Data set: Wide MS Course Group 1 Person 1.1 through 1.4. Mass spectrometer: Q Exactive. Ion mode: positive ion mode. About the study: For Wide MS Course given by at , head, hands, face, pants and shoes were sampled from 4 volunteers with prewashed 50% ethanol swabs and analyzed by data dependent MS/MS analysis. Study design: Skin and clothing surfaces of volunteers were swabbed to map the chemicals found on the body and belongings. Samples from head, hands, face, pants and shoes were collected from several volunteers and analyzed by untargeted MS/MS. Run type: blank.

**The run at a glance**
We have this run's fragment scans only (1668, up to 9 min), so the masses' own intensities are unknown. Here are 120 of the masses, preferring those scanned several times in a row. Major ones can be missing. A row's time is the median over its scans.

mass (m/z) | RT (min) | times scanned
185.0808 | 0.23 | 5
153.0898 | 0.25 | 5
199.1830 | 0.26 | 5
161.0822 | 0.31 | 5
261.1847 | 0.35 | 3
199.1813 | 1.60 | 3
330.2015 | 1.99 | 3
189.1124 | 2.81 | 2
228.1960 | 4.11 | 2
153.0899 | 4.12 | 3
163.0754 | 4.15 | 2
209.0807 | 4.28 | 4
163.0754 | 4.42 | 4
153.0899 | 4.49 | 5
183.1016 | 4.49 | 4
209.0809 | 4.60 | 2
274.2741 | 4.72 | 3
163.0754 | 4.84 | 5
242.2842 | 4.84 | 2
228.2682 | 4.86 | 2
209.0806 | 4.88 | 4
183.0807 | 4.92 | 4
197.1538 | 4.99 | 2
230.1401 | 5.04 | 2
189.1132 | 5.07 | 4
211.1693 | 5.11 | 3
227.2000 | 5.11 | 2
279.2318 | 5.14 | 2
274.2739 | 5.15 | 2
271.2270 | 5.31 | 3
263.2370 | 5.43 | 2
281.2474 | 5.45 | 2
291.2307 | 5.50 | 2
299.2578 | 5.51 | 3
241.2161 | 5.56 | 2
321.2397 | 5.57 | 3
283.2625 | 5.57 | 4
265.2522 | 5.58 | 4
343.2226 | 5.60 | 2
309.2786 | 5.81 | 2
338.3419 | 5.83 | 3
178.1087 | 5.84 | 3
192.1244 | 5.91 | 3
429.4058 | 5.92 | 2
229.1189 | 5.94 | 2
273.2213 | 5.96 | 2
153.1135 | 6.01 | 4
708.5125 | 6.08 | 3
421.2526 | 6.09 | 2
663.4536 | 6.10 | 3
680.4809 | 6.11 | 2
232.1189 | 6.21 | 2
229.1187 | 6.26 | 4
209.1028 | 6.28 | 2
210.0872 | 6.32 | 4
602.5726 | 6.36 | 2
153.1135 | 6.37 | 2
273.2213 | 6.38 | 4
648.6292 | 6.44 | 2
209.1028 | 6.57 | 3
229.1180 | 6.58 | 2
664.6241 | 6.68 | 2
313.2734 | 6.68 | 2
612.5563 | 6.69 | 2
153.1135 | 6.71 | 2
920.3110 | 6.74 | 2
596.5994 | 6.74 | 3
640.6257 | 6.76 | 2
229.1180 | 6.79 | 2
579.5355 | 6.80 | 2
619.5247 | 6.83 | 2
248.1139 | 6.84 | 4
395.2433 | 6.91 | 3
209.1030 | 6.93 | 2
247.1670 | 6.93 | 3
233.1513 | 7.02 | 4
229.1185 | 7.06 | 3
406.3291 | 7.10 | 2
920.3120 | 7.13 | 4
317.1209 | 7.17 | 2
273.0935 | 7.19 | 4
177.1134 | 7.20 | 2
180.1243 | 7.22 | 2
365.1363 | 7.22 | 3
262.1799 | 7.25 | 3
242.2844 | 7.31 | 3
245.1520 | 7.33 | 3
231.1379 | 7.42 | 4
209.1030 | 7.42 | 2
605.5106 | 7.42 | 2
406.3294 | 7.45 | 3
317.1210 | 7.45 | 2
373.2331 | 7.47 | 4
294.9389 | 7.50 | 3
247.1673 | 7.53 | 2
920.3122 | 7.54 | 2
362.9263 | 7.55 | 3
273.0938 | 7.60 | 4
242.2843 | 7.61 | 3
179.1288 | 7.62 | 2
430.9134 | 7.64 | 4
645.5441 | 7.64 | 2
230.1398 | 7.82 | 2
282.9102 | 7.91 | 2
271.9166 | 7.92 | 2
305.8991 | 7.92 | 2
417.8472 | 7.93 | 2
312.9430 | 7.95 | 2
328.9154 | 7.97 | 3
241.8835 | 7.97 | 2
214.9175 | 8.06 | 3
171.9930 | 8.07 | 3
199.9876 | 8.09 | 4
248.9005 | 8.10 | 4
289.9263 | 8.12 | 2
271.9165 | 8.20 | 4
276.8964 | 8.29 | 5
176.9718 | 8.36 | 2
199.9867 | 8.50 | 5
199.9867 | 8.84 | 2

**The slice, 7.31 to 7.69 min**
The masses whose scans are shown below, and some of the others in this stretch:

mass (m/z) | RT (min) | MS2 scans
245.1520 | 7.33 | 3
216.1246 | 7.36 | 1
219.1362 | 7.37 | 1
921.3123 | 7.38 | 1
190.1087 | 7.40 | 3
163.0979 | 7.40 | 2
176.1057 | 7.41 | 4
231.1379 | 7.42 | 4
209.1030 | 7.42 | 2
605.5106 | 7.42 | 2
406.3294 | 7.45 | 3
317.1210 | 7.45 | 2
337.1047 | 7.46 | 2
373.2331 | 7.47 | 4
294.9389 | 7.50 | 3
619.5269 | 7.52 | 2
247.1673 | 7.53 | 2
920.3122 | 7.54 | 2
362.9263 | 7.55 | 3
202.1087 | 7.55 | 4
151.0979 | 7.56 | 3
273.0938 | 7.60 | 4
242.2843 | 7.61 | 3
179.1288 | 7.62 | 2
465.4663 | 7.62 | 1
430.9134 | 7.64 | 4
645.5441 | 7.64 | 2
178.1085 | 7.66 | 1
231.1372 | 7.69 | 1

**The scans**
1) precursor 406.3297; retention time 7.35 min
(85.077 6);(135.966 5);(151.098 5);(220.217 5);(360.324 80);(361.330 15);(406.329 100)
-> Tentative composition C23H45NNaO3+. This scan alone may not settle the call. Confidence 0.74.
Peaks:
  360.324 C22H43NNaO+ (loss of CH2O2)
  406.329 precursor
Structure candidates for C23H45NO3 [M+Na]+, most likely first:
  Serinolamide A, CCCCCCCCCCCCCC=CCCC(=O)N(C)C(CO)COC: 17%
  something else: 83%

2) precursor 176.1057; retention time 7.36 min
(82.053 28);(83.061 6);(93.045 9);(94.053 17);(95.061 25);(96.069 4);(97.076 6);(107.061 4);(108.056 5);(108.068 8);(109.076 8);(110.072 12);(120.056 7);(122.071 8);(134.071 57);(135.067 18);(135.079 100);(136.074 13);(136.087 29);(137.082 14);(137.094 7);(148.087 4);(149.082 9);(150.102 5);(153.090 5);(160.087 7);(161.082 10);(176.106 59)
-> By mass alone: 135.067 C6H7N4+, 134.071 C7H8N3+, 122.071 C6H8N3+, 120.056 C6H6N3+, 110.072 C5H8N3+, 109.076 C6H9N2+, 108.056 C5H6N3+.

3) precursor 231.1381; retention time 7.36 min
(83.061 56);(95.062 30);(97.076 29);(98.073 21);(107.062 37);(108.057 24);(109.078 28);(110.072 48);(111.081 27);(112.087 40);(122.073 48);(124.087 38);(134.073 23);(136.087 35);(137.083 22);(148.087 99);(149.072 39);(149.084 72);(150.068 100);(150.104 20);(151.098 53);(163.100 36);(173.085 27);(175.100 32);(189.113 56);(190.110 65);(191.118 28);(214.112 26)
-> Mass differences fit NH3 to 214.112. By mass alone: 124.087 C6H10N3+, 112.087 C5H10N3+, 111.081 C7H11O+, 110.072 C5H8N3+, 97.076 C5H9N2+, 83.061 C4H7N2+. Commonly read as 110.072 (histidine immonium), though other structures fit.

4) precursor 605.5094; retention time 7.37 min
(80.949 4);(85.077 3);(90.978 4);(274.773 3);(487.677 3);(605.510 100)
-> Reads as inorganic or metal-containing ion. Confidence 0.65.

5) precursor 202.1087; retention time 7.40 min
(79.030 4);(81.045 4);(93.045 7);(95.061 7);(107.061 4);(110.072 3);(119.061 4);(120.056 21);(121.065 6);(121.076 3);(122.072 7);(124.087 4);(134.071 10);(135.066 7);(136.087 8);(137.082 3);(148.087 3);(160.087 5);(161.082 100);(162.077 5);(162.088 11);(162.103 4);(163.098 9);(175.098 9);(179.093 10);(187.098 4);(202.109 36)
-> Composition C10H12N5+; not identified further. Confidence 0.99.
Peaks:
  79.030 C4H3N2+
  81.045 C4H5N2+
  93.045 C5H5N2+
  95.061 C5H7N2+
  120.056 C6H6N3+ (loss of C4H6N2)
  122.072 C6H8N3+ (loss of C4H4N2)
  134.071 C7H8N3+ (loss of C3H4N2)
  135.066 C6H7N4+ (loss of C4H5N)
  136.087 C7H10N3+ (loss of C3H2N2)
  160.087 C9H10N3+ (loss of CH2N2)
  161.082 C8H9N4+ (loss of C2H3N)
  162.077 C7H8N5+ (loss of C3H4)
  162.103 C9H12N3+ (loss of CN2)
  163.098 C8H11N4+ (loss of C2HN)
  175.098 C9H11N4+ (loss of HCN)
  202.109 precursor

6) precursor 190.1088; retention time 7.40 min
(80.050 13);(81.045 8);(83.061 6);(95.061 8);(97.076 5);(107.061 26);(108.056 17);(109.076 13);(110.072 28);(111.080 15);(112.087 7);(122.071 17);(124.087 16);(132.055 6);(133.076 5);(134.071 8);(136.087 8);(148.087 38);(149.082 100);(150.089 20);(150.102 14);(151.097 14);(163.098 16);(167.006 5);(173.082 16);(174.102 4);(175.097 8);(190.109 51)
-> Composition C9H12N5+; not identified further. Confidence 0.97.
Peaks:
  80.050 C5H6N+
  81.045 C4H5N2+
  83.061 C4H7N2+
  95.061 C5H7N2+ (loss of C4H5N3)
  97.076 C5H9N2+ (loss of C4H3N3)
  107.061 C6H7N2+ (loss of C3H5N3)
  108.056 C5H6N3+ (loss of C4H6N2)
  109.076 C6H9N2+ (loss of C3H3N3)
  110.072 C5H8N3+ (loss of C4H4N2)
  112.087 C5H10N3+ (loss of C4H2N2)
  122.071 C6H8N3+ (loss of C3H4N2)
  124.087 C6H10N3+ (loss of C3H2N2)
  132.055 C7H6N3+ (loss of C2H6N2)
  133.076 C8H9N2+ (loss of CH3N3)
  134.071 C7H8N3+ (loss of C2H4N2)
  136.087 C7H10N3+ (loss of C2H2N2)
  148.087 C8H10N3+ (loss of CH2N2)
  149.082 C7H9N4+ (loss of C2H3N)
  150.102 C8H12N3+ (loss of CN2)
  151.097 C7H11N4+ (loss of C2HN)
  163.098 C8H11N4+ (loss of HCN)
  173.082 C9H9N4+ (loss of NH3)
  190.109 precursor

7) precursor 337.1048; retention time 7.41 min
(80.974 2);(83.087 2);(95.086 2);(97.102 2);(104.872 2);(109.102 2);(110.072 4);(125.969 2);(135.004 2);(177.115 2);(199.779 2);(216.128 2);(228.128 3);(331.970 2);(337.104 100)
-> Tentative composition C18H18NaO5+. This scan alone may not settle the call.

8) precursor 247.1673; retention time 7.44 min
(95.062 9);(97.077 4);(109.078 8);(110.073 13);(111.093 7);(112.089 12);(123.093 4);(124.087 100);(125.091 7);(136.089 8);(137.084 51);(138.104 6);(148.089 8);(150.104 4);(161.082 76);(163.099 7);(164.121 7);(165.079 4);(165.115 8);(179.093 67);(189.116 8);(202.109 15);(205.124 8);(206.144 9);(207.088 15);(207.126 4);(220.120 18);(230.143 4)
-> Tentative composition C12H19N6+. Another ion of the same compound would help confirm this. Confidence 0.59.
Peaks:
  97.077 C5H9N2+
  111.093 C6H11N2+
  124.087 C6H10N3+
  138.104 C7H12N3+
  161.082 C8H9N4+ (loss of C4H10N2)
  163.099 C8H11N4+ (loss of C4H8N2)
  202.109 C10H12N5+ (loss of C2H7N)

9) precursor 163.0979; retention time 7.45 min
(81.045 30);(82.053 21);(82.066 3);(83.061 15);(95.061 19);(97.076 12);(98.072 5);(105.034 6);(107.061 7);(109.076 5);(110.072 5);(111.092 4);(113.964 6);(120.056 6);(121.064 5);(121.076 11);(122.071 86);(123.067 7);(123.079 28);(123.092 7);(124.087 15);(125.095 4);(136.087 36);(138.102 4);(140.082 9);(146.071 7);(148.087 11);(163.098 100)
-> Composition C8H11N4+; not identified further. Confidence 1.00.
Peaks:
  81.045 C4H5N2+ (loss of C4H6N2)
  83.061 C4H7N2+ (loss of C4H4N2)
  95.061 C5H7N2+ (loss of C3H4N2)
  97.076 C5H9N2+ (loss of C3H2N2)
  98.072 C4H8N3+ (loss of C4H3N)
  107.061 C6H7N2+ (loss of C2H4N2)
  109.076 C6H9N2+ (loss of C2H2N2)
  110.072 C5H8N3+ (loss of C3H3N)
  120.056 C6H6N3+ (loss of C2H5N)
  121.076 C7H9N2+ (loss of CH2N2)
  122.071 C6H8N3+ (loss of C2H3N)
  123.067 C5H7N4+ (loss of C3H4)
  123.079 C6H9N3+•
  123.092 C7H11N2+ (loss of CN2)
  124.087 C6H10N3+ (loss of C2HN)
  136.087 C7H10N3+ (loss of HCN)
  146.071 C8H8N3+ (loss of NH3)
  163.098 precursor

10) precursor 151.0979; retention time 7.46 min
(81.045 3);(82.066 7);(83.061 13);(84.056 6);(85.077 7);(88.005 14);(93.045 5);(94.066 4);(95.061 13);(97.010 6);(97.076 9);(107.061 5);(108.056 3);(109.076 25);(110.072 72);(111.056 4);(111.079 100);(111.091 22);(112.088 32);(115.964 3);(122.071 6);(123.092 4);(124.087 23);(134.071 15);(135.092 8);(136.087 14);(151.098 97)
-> Composition C7H11N4+; not identified further. May be an in-source fragment. Confidence 0.99.
Peaks:
  82.066 C5H8N+ (loss of C2H3N3)
  83.061 C4H7N2+ (loss of C3H4N2)
  84.056 C3H6N3+ (loss of C4H5N)
  85.077 C4H9N2+ (loss of C3H2N2)
  93.045 C5H5N2+ (loss of C2H6N2)
  95.061 C5H7N2+ (loss of C2H4N2)
  97.076 C5H9N2+ (loss of C2H2N2)
  107.061 C6H7N2+ (loss of CH4N2)
  109.076 C6H9N2+ (loss of CH2N2)
  110.072 C5H8N3+ (loss of C2H3N)
  111.091 C6H11N2+ (loss of CN2)
  112.088 C5H10N3+ (loss of C2HN)
  122.071 C6H8N3+ (loss of CH3N)
  124.087 C6H10N3+ (loss of HCN)
  134.071 C7H8N3+ (loss of NH3)
  151.098 precursor

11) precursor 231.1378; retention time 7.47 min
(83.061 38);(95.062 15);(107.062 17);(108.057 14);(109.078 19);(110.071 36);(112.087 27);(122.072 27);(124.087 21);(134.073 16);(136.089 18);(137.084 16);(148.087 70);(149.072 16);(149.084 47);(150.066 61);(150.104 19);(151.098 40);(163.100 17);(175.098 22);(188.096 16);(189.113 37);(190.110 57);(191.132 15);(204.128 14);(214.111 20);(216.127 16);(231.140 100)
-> Mass differences fit HCN to 204.128. By mass alone: 124.087 C6H10N3+, 112.087 C5H10N3+, 110.071 C5H8N3+, 83.061 C4H7N2+. Commonly read as 110.071 (histidine immonium), though other structures fit.

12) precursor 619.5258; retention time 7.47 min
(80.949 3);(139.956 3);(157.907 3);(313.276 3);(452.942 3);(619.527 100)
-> Reads as inorganic or metal-containing ion. Confidence 0.65.

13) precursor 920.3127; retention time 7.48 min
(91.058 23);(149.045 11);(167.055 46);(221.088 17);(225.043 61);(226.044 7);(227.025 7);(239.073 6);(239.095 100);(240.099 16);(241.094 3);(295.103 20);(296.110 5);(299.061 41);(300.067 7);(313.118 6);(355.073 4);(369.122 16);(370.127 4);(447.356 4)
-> Reads as siloxane background ion. Confidence 0.95.

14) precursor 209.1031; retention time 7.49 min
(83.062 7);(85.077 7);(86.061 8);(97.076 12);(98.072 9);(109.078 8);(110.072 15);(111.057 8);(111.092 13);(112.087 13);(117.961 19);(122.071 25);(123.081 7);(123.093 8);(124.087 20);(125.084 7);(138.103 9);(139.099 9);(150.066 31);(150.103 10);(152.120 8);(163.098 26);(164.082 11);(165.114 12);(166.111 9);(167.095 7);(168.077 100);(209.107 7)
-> Tentative composition C9H13N4O2+. Confidence 0.88.
Peaks:
  97.076 C5H9N2+
  98.072 C4H8N3+
  110.072 C5H8N3+ (loss of C4H5NO2)
  111.092 C6H11N2+ (loss of C3H2N2O2)
  112.087 C5H10N3+ (loss of C4H3NO2)
  122.071 C6H8N3+ (loss of C3H5NO2)
  124.087 C6H10N3+ (loss of C3H3NO2)
  138.103 C7H12N3+ (loss of C2HNO2)
  139.099 C6H11N4+ (loss of C3H2O2)
  150.066 C7H8N3O+ (loss of C2H5NO)
  150.103 C8H12N3+ (loss of CHNO2)
  163.098 C8H11N4+ (loss of CH2O2)
  164.082 C8H10N3O+ (loss of CH3NO)
  165.114 C8H13N4+ (loss of CO2)
  168.077 C7H10N3O2+ (loss of C2H3N)
  209.107 precursor

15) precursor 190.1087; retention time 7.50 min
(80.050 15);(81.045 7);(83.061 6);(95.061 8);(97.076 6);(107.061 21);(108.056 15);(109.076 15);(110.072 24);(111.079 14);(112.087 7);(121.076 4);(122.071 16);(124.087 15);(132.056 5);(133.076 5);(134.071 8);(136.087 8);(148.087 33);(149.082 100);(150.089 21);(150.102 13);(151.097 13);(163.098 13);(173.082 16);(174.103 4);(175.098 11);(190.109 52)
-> Composition C9H12N5+; not identified further. Confidence 0.99.
Peaks:
  80.050 C5H6N+
  81.045 C4H5N2+
  83.061 C4H7N2+
  95.061 C5H7N2+ (loss of C4H5N3)
  97.076 C5H9N2+ (loss of C4H3N3)
  107.061 C6H7N2+ (loss of C3H5N3)
  108.056 C5H6N3+ (loss of C4H6N2)
  109.076 C6H9N2+ (loss of C3H3N3)
  110.072 C5H8N3+ (loss of C4H4N2)
  112.087 C5H10N3+ (loss of C4H2N2)
  121.076 C7H9N2+ (loss of C2H3N3)
  122.071 C6H8N3+ (loss of C3H4N2)
  124.087 C6H10N3+ (loss of C3H2N2)
  132.056 C7H6N3+ (loss of C2H6N2)
  133.076 C8H9N2+ (loss of CH3N3)
  134.071 C7H8N3+ (loss of C2H4N2)
  136.087 C7H10N3+ (loss of C2H2N2)
  148.087 C8H10N3+ (loss of CH2N2)
  149.082 C7H9N4+ (loss of C2H3N)
  150.102 C8H12N3+ (loss of CN2)
  151.097 C7H11N4+ (loss of C2HN)
  163.098 C8H11N4+ (loss of HCN)
  173.082 C9H9N4+ (loss of NH3)
  190.109 precursor

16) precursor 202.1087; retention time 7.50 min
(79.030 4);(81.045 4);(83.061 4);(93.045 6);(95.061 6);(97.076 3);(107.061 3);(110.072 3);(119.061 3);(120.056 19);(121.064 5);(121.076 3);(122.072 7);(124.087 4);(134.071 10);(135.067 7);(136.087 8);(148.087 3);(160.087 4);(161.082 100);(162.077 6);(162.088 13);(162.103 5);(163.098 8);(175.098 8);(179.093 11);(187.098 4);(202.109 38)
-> Composition C10H12N5+; not identified further. Confidence 0.99.
Peaks:
  79.030 C4H3N2+
  83.061 C4H7N2+
  93.045 C5H5N2+
  95.061 C5H7N2+
  120.056 C6H6N3+ (loss of C4H6N2)
  122.072 C6H8N3+ (loss of C4H4N2)
  124.087 C6H10N3+ (loss of C4H2N2)
  134.071 C7H8N3+ (loss of C3H4N2)
  135.067 C6H7N4+ (loss of C4H5N)
  136.087 C7H10N3+ (loss of C3H2N2)
  161.082 C8H9N4+ (loss of C2H3N)
  162.077 C7H8N5+ (loss of C3H4)
  162.103 C9H12N3+ (loss of CN2)
  163.098 C8H11N4+ (loss of C2HN)
  175.098 C9H11N4+ (loss of HCN)
  202.109 precursor

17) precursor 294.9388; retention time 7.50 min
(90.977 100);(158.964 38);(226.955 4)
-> Reads as salt cluster ion. Confidence 0.80.

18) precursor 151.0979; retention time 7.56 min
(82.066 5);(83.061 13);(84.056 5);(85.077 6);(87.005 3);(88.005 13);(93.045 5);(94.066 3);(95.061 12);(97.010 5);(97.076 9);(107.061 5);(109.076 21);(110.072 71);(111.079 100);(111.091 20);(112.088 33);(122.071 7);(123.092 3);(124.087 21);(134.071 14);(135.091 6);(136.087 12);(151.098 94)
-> Composition C7H11N4+; not identified further. Confidence 0.99.
Peaks:
  82.066 C5H8N+ (loss of C2H3N3)
  83.061 C4H7N2+ (loss of C3H4N2)
  84.056 C3H6N3+ (loss of C4H5N)
  85.077 C4H9N2+ (loss of C3H2N2)
  93.045 C5H5N2+ (loss of C2H6N2)
  95.061 C5H7N2+ (loss of C2H4N2)
  97.076 C5H9N2+ (loss of C2H2N2)
  107.061 C6H7N2+ (loss of CH4N2)
  109.076 C6H9N2+ (loss of CH2N2)
  110.072 C5H8N3+ (loss of C2H3N)
  111.091 C6H11N2+ (loss of CN2)
  112.088 C5H10N3+ (loss of C2HN)
  122.071 C6H8N3+ (loss of CH3N)
  124.087 C6H10N3+ (loss of HCN)
  134.071 C7H8N3+ (loss of NH3)
  151.098 precursor

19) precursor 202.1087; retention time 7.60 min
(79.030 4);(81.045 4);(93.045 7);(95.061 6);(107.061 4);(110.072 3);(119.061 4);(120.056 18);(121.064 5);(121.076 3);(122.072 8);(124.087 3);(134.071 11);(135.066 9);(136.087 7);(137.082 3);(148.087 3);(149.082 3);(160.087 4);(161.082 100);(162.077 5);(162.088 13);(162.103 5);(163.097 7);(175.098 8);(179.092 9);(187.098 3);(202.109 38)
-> Composition C10H12N5+; not identified further. Confidence 0.99.
Peaks:
  79.030 C4H3N2+
  81.045 C4H5N2+
  93.045 C5H5N2+
  95.061 C5H7N2+
  119.061 C7H7N2+ (loss of C3H5N3)
  120.056 C6H6N3+ (loss of C4H6N2)
  122.072 C6H8N3+ (loss of C4H4N2)
  134.071 C7H8N3+ (loss of C3H4N2)
  135.066 C6H7N4+ (loss of C4H5N)
  136.087 C7H10N3+ (loss of C3H2N2)
  161.082 C8H9N4+ (loss of C2H3N)
  162.077 C7H8N5+ (loss of C3H4)
  162.103 C9H12N3+ (loss of CN2)
  175.098 C9H11N4+ (loss of HCN)
  202.109 precursor

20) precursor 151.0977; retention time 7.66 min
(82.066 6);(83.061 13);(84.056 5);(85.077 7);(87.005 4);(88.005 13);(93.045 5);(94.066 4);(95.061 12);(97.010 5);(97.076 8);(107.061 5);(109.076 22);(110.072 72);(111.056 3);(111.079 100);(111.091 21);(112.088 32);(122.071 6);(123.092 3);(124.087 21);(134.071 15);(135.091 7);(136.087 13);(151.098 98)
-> Composition C7H11N4+; not identified further. May be an in-source fragment. Confidence 0.99.
Peaks:
  82.066 C5H8N+ (loss of C2H3N3)
  83.061 C4H7N2+ (loss of C3H4N2)
  84.056 C3H6N3+ (loss of C4H5N)
  85.077 C4H9N2+ (loss of C3H2N2)
  93.045 C5H5N2+ (loss of C2H6N2)
  94.066 C6H8N+ (loss of CH3N3)
  95.061 C5H7N2+ (loss of C2H4N2)
  97.076 C5H9N2+ (loss of C2H2N2)
  107.061 C6H7N2+ (loss of CH4N2)
  109.076 C6H9N2+ (loss of CH2N2)
  110.072 C5H8N3+ (loss of C2H3N)
  111.091 C6H11N2+ (loss of CN2)
  112.088 C5H10N3+ (loss of C2HN)
  122.071 C6H8N3+ (loss of CH3N)
  124.087 C6H10N3+ (loss of HCN)
  134.071 C7H8N3+ (loss of NH3)
  151.098 precursor

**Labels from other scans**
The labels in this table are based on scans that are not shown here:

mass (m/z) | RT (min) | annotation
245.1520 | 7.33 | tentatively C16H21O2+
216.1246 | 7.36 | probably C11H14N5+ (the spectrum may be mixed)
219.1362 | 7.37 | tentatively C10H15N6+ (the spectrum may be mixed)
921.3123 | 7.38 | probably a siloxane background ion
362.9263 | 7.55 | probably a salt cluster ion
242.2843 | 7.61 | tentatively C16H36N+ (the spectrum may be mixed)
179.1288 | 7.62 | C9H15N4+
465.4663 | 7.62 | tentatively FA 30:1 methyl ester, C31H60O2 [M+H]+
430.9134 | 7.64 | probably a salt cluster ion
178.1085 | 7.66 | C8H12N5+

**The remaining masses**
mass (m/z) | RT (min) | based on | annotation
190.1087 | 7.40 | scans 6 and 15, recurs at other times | C9H12N5+ (perhaps background, or a peak's tail)
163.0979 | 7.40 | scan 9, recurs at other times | C8H11N4+ (perhaps background, or a peak's tail)
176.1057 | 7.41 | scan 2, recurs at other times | not assigned (perhaps background, or a peak's tail)
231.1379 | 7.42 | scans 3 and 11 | not assigned
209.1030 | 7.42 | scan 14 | tentatively C9H13N4O2+
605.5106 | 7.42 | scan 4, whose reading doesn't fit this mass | not assigned
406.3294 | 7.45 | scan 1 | tentatively C23H45NNaO3+
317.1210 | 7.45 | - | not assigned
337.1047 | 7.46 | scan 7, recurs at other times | tentatively C18H18NaO5+ (perhaps background, or a peak's tail)
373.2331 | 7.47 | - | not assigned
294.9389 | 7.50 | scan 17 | probably a salt cluster ion
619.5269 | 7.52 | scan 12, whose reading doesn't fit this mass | not assigned
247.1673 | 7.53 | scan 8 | tentatively C12H19N6+
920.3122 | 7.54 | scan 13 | probably a siloxane background ion
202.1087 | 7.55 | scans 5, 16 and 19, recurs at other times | C10H12N5+ (perhaps background, or a peak's tail)
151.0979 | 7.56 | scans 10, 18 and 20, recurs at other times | C7H11N4+ (perhaps background, or a peak's tail)
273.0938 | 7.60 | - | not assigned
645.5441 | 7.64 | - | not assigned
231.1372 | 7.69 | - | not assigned